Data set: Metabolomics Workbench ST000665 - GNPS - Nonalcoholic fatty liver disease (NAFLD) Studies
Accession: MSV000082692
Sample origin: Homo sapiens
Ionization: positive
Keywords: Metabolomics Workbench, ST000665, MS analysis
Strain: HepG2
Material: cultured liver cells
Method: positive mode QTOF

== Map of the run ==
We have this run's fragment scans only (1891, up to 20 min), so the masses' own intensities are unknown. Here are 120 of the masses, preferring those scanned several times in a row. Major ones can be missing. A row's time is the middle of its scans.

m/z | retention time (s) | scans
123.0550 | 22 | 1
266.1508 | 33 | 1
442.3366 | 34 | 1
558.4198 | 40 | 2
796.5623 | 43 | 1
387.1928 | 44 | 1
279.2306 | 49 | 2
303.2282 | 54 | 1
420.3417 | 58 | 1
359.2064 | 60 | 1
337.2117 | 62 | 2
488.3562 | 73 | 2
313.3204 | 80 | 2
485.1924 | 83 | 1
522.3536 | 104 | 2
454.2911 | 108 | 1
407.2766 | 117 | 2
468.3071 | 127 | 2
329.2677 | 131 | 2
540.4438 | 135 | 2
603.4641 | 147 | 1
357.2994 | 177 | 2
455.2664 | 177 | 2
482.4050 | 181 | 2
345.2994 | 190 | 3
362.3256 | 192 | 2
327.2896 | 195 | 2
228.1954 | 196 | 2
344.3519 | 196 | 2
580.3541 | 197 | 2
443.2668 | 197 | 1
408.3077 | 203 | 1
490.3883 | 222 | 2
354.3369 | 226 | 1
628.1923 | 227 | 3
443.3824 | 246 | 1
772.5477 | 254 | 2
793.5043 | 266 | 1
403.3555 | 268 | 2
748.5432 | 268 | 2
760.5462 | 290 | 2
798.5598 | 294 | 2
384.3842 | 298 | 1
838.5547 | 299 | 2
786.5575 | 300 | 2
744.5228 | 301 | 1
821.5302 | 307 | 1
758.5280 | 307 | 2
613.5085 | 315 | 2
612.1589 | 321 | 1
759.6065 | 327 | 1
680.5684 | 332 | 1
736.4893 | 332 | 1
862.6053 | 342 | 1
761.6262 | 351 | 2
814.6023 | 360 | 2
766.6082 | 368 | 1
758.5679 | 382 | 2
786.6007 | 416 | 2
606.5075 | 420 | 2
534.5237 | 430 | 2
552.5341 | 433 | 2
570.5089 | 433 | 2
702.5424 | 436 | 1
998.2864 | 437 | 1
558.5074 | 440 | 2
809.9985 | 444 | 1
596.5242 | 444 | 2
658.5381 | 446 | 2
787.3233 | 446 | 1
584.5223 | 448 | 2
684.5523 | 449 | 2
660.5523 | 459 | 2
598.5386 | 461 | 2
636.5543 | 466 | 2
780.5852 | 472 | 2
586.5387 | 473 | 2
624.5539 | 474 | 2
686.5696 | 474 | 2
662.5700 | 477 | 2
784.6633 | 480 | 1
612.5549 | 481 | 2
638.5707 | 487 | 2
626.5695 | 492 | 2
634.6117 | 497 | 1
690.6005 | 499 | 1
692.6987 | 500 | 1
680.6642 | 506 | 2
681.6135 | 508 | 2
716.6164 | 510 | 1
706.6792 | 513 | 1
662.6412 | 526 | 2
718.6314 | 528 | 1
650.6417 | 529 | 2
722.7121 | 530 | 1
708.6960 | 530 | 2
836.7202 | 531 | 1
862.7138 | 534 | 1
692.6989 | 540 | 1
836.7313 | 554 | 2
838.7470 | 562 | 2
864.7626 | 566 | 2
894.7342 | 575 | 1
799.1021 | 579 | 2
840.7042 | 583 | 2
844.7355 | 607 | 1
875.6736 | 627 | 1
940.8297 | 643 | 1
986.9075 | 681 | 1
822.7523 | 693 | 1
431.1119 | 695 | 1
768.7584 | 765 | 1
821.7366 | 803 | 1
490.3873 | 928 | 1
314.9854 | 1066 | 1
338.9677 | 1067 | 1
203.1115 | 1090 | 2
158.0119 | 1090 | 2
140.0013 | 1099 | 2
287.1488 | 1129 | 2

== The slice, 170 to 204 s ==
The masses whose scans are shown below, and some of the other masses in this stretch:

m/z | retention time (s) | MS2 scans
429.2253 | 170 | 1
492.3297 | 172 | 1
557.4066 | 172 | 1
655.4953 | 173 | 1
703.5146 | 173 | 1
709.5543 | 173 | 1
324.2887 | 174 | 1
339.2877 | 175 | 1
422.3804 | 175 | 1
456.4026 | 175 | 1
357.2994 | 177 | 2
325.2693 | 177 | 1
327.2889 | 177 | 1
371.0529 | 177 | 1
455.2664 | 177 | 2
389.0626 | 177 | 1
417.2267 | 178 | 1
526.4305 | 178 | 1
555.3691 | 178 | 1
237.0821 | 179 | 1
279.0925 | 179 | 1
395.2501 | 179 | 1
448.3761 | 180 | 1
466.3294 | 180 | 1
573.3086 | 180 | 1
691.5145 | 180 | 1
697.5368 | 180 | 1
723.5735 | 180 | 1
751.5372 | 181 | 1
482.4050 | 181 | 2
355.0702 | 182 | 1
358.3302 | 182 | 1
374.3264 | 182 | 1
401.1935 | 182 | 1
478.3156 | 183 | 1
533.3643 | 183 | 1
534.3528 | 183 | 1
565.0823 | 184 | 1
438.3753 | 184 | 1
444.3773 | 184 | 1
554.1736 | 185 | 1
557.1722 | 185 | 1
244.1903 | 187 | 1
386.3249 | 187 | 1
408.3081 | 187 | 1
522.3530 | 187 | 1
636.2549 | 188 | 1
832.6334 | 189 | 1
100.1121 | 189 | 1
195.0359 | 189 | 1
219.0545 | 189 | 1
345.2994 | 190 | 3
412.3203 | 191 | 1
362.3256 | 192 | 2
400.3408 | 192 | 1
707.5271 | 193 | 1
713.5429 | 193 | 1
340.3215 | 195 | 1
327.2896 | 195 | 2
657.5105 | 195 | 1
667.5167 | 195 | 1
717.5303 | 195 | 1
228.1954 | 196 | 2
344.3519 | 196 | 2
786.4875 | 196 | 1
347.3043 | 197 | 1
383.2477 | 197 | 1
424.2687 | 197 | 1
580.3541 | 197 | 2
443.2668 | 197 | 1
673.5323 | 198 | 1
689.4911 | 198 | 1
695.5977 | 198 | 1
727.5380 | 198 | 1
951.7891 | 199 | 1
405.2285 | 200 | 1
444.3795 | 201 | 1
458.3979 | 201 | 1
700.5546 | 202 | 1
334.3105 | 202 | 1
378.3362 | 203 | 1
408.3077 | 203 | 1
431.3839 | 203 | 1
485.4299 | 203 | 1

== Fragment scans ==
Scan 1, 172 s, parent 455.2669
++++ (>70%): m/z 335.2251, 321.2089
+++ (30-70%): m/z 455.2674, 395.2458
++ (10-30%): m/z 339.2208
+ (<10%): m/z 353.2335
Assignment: Formula candidates: C22H39N4O4S+ 0.10. Losses from the precursor: C2H4O2 to 395.2458.

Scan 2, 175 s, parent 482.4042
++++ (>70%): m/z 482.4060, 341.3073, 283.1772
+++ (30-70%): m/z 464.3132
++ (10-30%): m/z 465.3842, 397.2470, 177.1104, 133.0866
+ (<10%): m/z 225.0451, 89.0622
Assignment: Ion formula probably C25H56NO7+. A better scan would help confirm this.

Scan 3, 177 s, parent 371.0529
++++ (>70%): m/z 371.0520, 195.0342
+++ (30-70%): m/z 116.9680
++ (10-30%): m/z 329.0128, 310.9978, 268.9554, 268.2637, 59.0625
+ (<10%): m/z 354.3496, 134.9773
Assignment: Reads as metal adduct ion. A better scan would help confirm this. Estimated probability 0.75.

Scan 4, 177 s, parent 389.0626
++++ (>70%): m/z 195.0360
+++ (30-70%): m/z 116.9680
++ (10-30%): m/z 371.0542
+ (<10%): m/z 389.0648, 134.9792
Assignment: Possibly a dimer of the ion at 195.0360. Losses from the precursor: H2O to 371.0542.

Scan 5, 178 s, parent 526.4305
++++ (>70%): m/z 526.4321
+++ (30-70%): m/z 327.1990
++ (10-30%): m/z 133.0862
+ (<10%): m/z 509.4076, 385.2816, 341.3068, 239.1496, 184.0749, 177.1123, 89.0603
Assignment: Ion formula C27H60NO8+; adduct and structure open. A better scan would help confirm this.

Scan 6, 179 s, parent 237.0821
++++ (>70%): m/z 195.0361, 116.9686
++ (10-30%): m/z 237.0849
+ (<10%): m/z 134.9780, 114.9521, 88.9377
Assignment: Reads as inorganic or metal-containing ion. Estimated probability 0.93.

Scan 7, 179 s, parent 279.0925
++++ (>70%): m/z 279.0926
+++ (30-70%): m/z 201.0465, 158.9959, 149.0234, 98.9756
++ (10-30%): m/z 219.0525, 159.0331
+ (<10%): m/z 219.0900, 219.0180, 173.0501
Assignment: Ion formula C18H16OP+; adduct and structure open. Much of the strong signal is not assigned to this ion.

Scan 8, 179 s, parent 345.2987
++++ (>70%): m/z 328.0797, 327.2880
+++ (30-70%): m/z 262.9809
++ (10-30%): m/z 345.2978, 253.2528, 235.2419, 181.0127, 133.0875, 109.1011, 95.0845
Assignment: Ion formula C20H41O4+; adduct and structure open.

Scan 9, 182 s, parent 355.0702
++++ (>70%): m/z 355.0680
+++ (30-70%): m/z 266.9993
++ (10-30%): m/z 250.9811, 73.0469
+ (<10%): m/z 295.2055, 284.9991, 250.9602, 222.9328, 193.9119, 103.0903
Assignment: Reads as siloxane background ion. Estimated probability 0.95.

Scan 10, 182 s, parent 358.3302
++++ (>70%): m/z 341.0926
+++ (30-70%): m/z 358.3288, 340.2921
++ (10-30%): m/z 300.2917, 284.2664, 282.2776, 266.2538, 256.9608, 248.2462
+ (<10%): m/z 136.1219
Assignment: Ion formula probably C21H44NO3+. The call may need more than this one scan.

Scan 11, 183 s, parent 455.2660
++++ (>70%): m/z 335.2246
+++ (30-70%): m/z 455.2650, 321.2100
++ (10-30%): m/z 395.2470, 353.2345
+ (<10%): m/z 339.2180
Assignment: Formula candidates: C21H43O8S+ 0.47. Losses from the precursor: C2H4O2 to 395.2470.

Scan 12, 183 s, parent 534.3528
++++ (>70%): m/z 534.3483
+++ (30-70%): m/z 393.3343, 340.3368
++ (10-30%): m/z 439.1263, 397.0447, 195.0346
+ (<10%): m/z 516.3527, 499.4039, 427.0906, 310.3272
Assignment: Level 3: LPE 22:2 | C27H52NO7P | [M+H]+.
Fragment ions:
- 393.3343 C25H45O3+

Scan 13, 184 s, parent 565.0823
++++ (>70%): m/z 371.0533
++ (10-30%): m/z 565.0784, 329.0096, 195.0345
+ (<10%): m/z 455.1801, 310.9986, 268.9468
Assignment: Formula candidates: C16H27N2O16P2+ 0.09.

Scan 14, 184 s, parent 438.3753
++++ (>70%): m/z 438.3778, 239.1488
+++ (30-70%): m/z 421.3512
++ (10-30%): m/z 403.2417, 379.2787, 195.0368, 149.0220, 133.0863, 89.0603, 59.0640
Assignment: Losses from the precursor: NH3 to 421.3512. Small ions: 133.0863 C6H13O3+, 89.0603 C4H9O2+. Commonly read as 133.0863 (polyethylene glycol unit), though other structures fit.

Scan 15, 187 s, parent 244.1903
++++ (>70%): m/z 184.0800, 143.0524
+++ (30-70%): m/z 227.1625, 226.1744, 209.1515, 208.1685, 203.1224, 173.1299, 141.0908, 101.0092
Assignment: Ion formula probably C13H26NO3+. Much of the strong signal is not assigned to this ion.

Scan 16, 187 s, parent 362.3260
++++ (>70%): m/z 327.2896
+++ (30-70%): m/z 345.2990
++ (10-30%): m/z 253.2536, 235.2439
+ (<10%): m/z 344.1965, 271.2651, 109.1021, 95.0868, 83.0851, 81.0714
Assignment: Probably MG 17:0, C20H40O4, as [M+NH4]+. Estimated probability 0.82.
Fragment ions:
- 83.0851 C6H11+
- 109.1021 C8H13+
- 253.2536 C17H33O+
- 271.2651 C17H35O2+ (loss of C3H9NO2)
- 327.2896 C20H39O3+ (loss of H2O + NH3)
- 345.2990 C20H41O4+ (loss of NH3)

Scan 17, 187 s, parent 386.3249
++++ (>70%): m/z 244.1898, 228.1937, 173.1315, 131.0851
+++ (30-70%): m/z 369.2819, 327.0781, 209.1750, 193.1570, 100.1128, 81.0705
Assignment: Ion formula probably C22H44NO4+.

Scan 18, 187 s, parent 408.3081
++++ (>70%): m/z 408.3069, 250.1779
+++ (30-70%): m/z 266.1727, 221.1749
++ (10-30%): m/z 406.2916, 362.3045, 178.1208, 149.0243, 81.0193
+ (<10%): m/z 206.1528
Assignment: Ion formula probably C22H43NNaO4+. This ion alone may not settle the call. Estimated probability 0.72.
Fragment ions:
- 178.1208 C9H17NNaO+
- 221.1749 C11H25O4+
- 250.1779 C13H25NNaO2+
- 266.1727 C13H25NNaO3+
- 362.3045 C21H41NNaO2+ (loss of CH2O2)
- 408.3069 C22H43NNaO4+ precursor

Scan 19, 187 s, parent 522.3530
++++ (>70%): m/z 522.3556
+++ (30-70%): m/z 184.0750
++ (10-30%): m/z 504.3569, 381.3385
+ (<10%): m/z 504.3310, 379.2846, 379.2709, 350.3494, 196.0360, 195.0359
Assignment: Ion formula C26H53NO7P+; adduct and structure open. Estimated probability 0.98.
Fragment ions:
- 184.0750 C12H10NO+
- 196.0360 C5H11NO5P+
- 379.2846 C23H39O4+
- 381.3385 C24H45O3+
- 522.3556 C26H53NO7P+ precursor

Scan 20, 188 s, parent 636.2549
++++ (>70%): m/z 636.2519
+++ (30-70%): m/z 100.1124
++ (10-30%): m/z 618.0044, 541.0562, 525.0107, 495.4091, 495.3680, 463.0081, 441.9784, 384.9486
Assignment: Small ions: 100.1124 C6H14N+.

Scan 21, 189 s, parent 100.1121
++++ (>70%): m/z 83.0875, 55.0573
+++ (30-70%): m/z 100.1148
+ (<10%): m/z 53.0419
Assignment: Ion formula C6H14N+; adduct and structure open. A better scan would help confirm this.

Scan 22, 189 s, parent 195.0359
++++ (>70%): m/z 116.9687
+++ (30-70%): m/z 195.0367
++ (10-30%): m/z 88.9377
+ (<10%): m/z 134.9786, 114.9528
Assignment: Reads as inorganic or metal-containing ion. Estimated probability 0.80.

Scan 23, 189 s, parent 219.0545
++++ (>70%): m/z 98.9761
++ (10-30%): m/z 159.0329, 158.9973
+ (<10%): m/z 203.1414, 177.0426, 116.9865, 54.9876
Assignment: Reads as metal adduct ion. Estimated probability 0.60.

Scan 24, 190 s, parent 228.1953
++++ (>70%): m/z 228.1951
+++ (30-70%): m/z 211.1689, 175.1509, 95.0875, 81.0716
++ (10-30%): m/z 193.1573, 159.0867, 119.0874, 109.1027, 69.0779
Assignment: Losses from the precursor: NH3 to 211.1689.

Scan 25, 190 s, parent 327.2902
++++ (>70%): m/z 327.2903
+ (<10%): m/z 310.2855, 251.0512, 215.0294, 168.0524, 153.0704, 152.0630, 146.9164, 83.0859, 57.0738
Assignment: Small ions: 83.0859 C6H11+.

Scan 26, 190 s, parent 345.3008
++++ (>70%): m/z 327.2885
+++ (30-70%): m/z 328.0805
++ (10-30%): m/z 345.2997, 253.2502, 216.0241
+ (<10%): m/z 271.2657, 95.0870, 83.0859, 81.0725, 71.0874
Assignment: Appears at about the same time as scan 16, and together they fit one molecule, C20H40O4, as [M+NH4]+ there and [M+H]+ here. That would make the ion C20H41O4+.
Fragment ions:
- 83.0859 C6H11+
- 327.2885 C20H39O3+ (loss of H2O)
- 345.2997 C20H41O4+ precursor

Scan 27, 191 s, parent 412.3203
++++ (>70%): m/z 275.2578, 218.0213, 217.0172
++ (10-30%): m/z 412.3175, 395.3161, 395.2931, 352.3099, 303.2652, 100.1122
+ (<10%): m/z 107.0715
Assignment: Small ions: 100.1122 C6H14N+.

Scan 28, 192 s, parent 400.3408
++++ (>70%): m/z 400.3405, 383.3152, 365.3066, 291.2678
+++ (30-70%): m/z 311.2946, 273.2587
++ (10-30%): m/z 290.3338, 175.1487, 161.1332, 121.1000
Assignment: Ion formula C23H46NO4+; adduct and structure open. Estimated probability 1.00.
Fragment ions:
- 161.1332 C12H17+
- 175.1487 C13H19+
- 273.2587 C20H33+
- 291.2678 C20H35O+
- 311.2946 C20H39O2+ (loss of C3H7NO2)
- 365.3066 C23H41O3+ (loss of H2O + NH3)
- 383.3152 C23H43O4+ (loss of NH3)
- 400.3405 C23H46NO4+ precursor

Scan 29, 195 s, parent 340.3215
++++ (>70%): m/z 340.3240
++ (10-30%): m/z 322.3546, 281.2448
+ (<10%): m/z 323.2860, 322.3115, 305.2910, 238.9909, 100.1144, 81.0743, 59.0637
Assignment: Losses from the precursor: H2O to 322.3115.

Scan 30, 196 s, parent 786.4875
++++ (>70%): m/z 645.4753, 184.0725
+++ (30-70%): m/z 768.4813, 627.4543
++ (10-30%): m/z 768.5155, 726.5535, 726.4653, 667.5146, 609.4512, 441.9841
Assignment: Ion formula probably C41H73NO11P+. Estimated probability 0.80.
Fragment ions:
- 184.0725 C5H15NO4P+
- 627.4543 C39H64O4P+
- 645.4753 C39H65O7+
- 667.5146 C39H71O8+
- 768.4813 C41H71NO10P+ (loss of H2O)

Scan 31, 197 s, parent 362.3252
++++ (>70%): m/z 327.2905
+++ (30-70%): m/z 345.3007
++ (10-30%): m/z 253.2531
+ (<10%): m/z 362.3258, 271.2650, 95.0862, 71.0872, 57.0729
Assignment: Probably MG 17:0, C20H40O4, as [M+NH4]+. Estimated probability 0.83.
Fragment ions:
- 95.0862 C7H11+
- 253.2531 C17H33O+
- 271.2650 C17H35O2+ (loss of C3H9NO2)
- 327.2905 C20H39O3+ (loss of H2O + NH3)
- 345.3007 C20H41O4+ (loss of NH3)
- 362.3258 C20H44NO4+ precursor

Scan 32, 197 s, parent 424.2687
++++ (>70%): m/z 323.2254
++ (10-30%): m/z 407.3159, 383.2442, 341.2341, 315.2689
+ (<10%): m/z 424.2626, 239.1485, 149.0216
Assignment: Formula candidates: C23H38NO6+ 0.50.

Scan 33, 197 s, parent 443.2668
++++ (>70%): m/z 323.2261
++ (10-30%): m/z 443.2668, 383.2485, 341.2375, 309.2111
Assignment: Formula candidates: C21H39N4O4S+ 0.09. Losses from the precursor: C2H4O2 to 383.2485.

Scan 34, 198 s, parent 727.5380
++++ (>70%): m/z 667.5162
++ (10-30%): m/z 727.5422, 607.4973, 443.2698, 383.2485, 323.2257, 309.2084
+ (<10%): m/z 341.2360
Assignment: Formula candidates: C40H76N2O7P+ 0.11.

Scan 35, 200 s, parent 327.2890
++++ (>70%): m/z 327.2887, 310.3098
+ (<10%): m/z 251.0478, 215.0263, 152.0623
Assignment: Ion formula C20H39O3+; adduct and structure open. This ion alone may not settle the call.

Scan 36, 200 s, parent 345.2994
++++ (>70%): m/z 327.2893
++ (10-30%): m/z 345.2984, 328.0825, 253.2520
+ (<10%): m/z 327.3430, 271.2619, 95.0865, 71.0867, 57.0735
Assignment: This mass peaks at the same time as that of scan 16, and the two masses fit one molecule, C20H40O4, as [M+NH4]+ there and [M+H]+ here. Tentatively the lipid MG 17:0 (C20H40O4, [M+H]+). Estimated probability 0.62.
Fragment ions:
- 95.0865 C7H11+
- 253.2520 C17H33O+ (loss of C3H8O3)
- 271.2619 C17H35O2+ (loss of C3H6O2)
- 327.2893 C20H39O3+ (loss of H2O)
- 345.2984 C20H41O4+ precursor

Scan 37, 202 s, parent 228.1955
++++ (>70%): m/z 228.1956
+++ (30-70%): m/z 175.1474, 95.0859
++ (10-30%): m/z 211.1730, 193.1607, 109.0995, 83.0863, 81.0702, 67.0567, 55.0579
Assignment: Ion formula C13H26NO2+; adduct and structure open. Estimated probability 1.00.
Fragment ions:
- 81.0702 C6H9+
- 83.0863 C6H11+
- 95.0859 C7H11+
- 175.1474 C13H19+ (loss of 2 H2O + NH3)
- 228.1956 C13H26NO2+ precursor

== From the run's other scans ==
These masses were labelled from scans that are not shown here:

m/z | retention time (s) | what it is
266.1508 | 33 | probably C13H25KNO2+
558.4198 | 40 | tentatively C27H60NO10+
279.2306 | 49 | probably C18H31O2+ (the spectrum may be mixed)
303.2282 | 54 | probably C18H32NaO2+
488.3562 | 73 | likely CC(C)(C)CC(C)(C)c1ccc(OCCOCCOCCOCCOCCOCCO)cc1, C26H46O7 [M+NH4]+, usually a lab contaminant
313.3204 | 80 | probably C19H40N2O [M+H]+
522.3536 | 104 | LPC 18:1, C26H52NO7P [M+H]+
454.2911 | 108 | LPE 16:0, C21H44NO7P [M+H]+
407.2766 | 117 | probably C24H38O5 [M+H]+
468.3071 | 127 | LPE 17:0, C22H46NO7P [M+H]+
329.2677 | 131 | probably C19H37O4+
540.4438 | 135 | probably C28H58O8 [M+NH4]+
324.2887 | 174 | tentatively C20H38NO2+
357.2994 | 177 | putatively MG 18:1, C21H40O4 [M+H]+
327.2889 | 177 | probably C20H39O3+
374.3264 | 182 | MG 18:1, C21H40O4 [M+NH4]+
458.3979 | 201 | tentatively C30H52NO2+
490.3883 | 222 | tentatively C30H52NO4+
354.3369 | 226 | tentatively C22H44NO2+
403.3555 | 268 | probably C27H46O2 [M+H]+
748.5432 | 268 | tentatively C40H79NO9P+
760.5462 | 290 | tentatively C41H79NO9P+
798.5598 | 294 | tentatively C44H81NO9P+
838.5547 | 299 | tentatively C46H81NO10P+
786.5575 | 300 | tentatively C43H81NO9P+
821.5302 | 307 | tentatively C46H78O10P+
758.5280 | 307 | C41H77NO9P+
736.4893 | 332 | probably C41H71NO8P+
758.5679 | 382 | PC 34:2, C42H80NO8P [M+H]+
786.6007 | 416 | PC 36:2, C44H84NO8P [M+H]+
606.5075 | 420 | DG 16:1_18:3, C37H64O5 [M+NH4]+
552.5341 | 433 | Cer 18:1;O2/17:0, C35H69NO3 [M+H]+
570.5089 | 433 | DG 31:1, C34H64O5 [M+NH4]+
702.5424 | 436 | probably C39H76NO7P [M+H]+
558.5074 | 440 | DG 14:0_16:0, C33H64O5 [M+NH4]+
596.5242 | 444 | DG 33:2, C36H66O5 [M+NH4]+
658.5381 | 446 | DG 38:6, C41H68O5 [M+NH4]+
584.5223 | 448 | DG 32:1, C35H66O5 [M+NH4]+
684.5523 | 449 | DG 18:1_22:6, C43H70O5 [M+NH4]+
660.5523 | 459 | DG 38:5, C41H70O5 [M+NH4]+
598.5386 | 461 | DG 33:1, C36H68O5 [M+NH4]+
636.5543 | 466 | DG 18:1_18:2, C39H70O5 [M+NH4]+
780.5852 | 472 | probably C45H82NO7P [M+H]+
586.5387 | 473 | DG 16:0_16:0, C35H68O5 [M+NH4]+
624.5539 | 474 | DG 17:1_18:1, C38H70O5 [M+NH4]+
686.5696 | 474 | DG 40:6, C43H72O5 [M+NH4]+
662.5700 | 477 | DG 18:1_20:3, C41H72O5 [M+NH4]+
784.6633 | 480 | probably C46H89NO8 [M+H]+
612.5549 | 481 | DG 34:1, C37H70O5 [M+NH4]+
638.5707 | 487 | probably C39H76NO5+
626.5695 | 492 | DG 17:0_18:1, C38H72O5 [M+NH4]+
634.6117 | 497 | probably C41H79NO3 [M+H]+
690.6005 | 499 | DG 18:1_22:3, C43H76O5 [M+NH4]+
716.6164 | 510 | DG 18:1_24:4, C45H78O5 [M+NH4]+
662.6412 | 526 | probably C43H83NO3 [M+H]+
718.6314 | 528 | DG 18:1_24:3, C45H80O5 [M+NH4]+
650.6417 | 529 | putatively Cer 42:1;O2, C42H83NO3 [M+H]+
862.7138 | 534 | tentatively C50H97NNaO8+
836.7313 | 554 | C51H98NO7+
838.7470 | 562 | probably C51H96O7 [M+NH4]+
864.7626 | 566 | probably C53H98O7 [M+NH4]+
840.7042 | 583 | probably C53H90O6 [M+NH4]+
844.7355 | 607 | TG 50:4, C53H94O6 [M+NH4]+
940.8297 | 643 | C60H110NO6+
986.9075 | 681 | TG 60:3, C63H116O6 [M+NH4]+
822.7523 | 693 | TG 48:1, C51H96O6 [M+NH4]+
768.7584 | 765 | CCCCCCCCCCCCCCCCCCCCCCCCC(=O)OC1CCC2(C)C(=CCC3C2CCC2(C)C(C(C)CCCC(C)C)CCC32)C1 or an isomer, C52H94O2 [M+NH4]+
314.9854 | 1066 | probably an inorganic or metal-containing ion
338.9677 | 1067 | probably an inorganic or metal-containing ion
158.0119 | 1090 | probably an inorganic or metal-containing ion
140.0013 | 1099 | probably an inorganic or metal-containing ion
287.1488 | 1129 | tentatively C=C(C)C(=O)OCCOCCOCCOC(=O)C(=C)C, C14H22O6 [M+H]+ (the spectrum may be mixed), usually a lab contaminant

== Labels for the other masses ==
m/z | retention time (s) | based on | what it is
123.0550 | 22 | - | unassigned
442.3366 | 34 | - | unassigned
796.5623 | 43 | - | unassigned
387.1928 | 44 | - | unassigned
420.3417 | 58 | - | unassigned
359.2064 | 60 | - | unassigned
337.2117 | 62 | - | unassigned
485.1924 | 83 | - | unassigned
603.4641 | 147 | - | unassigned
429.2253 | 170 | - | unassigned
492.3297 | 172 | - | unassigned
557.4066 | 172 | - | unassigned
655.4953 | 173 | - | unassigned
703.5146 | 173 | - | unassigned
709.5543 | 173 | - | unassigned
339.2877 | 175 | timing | probably [M+H-H2O]+ of the molecule that gives 357.2994 (putatively MG 18:1)
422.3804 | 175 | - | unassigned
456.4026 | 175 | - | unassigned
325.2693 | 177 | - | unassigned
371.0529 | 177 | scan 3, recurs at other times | probably a metal adduct ion (perhaps background, or a peak's tail)
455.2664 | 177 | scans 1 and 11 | unassigned
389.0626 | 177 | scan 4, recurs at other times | unassigned (perhaps background, or a peak's tail)
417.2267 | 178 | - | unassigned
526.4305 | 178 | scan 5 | probably C27H60NO8+
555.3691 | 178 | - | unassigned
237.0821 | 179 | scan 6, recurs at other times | probably an inorganic or metal-containing ion (perhaps background, or a peak's tail)
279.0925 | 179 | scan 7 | probably C18H16OP+ (the spectrum may be mixed)
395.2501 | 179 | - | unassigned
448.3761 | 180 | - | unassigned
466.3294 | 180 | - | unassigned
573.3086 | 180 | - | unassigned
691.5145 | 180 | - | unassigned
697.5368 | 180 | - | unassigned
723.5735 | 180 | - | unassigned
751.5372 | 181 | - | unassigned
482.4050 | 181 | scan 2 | tentatively C25H56NO7+
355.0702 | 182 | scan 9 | probably a siloxane background ion
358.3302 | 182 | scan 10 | tentatively C21H44NO3+
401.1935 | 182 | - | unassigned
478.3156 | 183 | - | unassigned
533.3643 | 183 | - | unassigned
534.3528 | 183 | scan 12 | LPE 22:2, C27H52NO7P [M+H]+
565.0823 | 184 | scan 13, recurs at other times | unassigned (perhaps background, or a peak's tail)
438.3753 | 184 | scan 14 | unassigned
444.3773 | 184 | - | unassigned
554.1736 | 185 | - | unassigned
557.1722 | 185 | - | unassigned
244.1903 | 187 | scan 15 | tentatively C13H26NO3+ (the spectrum may be mixed)
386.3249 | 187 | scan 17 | tentatively C22H44NO4+
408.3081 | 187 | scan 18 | tentatively C22H43NNaO4+
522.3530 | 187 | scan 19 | C26H53NO7P+
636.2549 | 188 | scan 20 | unassigned
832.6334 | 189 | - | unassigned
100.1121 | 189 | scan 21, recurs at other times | probably C6H14N+ (perhaps background, or a peak's tail)
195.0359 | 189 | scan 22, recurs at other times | probably an inorganic or metal-containing ion (perhaps background, or a peak's tail)
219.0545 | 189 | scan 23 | probably a metal adduct ion
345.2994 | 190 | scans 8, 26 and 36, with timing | probably [M+H]+ of the molecule that gives 362.3256 (likely MG 17:0)
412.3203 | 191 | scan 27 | unassigned
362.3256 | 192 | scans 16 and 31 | likely MG 17:0, C20H40O4 [M+NH4]+
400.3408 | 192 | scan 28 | C23H46NO4+
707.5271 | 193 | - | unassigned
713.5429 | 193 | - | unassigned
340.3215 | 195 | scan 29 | unassigned
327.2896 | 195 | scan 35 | probably C20H39O3+
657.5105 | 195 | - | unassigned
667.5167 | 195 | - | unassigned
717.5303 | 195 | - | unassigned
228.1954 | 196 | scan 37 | C13H26NO2+
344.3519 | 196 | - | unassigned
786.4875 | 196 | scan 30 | tentatively C41H73NO11P+
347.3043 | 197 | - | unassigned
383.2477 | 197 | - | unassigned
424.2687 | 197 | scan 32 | unassigned
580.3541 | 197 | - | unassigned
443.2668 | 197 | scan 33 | unassigned
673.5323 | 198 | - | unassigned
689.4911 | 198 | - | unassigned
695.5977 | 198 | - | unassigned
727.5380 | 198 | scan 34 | unassigned
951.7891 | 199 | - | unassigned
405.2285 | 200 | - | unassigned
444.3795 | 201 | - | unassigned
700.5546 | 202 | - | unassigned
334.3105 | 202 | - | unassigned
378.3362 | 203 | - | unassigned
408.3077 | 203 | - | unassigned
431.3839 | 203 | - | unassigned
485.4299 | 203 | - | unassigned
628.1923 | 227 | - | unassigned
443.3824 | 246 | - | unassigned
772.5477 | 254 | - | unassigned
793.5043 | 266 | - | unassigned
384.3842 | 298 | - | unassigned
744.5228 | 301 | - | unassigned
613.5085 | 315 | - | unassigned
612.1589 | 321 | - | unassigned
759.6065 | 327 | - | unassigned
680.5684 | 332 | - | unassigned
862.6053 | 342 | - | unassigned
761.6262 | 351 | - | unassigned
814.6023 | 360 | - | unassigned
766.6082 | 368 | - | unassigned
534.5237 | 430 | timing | probably [M+H-H2O]+ of the molecule that gives 552.5341 (Cer 18:1;O2/17:0)
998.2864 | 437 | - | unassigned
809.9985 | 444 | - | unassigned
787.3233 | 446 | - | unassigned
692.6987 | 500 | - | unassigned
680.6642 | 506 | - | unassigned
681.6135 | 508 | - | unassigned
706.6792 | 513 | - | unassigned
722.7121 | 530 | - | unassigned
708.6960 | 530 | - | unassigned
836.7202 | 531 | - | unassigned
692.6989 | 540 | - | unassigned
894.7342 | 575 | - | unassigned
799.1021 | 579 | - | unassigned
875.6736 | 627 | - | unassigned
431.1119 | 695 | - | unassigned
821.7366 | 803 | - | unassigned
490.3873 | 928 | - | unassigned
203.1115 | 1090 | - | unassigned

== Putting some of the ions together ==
- At 177 s, 2 masses probably come from one molecule, putatively MG 18:1 (C21H40O4): 357.2994 [M+H]+ and 339.2877 [M+H-H2O]+.
- At 192 s, 2 masses probably come from one molecule, likely MG 17:0 (C20H40O4): 362.3256 [M+NH4]+ and 345.2994 [M+H]+.
- At 433 s, 2 masses probably come from one molecule, Cer 18:1;O2/17:0 (C35H69NO3): 552.5341 [M+H]+ and 534.5237 [M+H-H2O]+.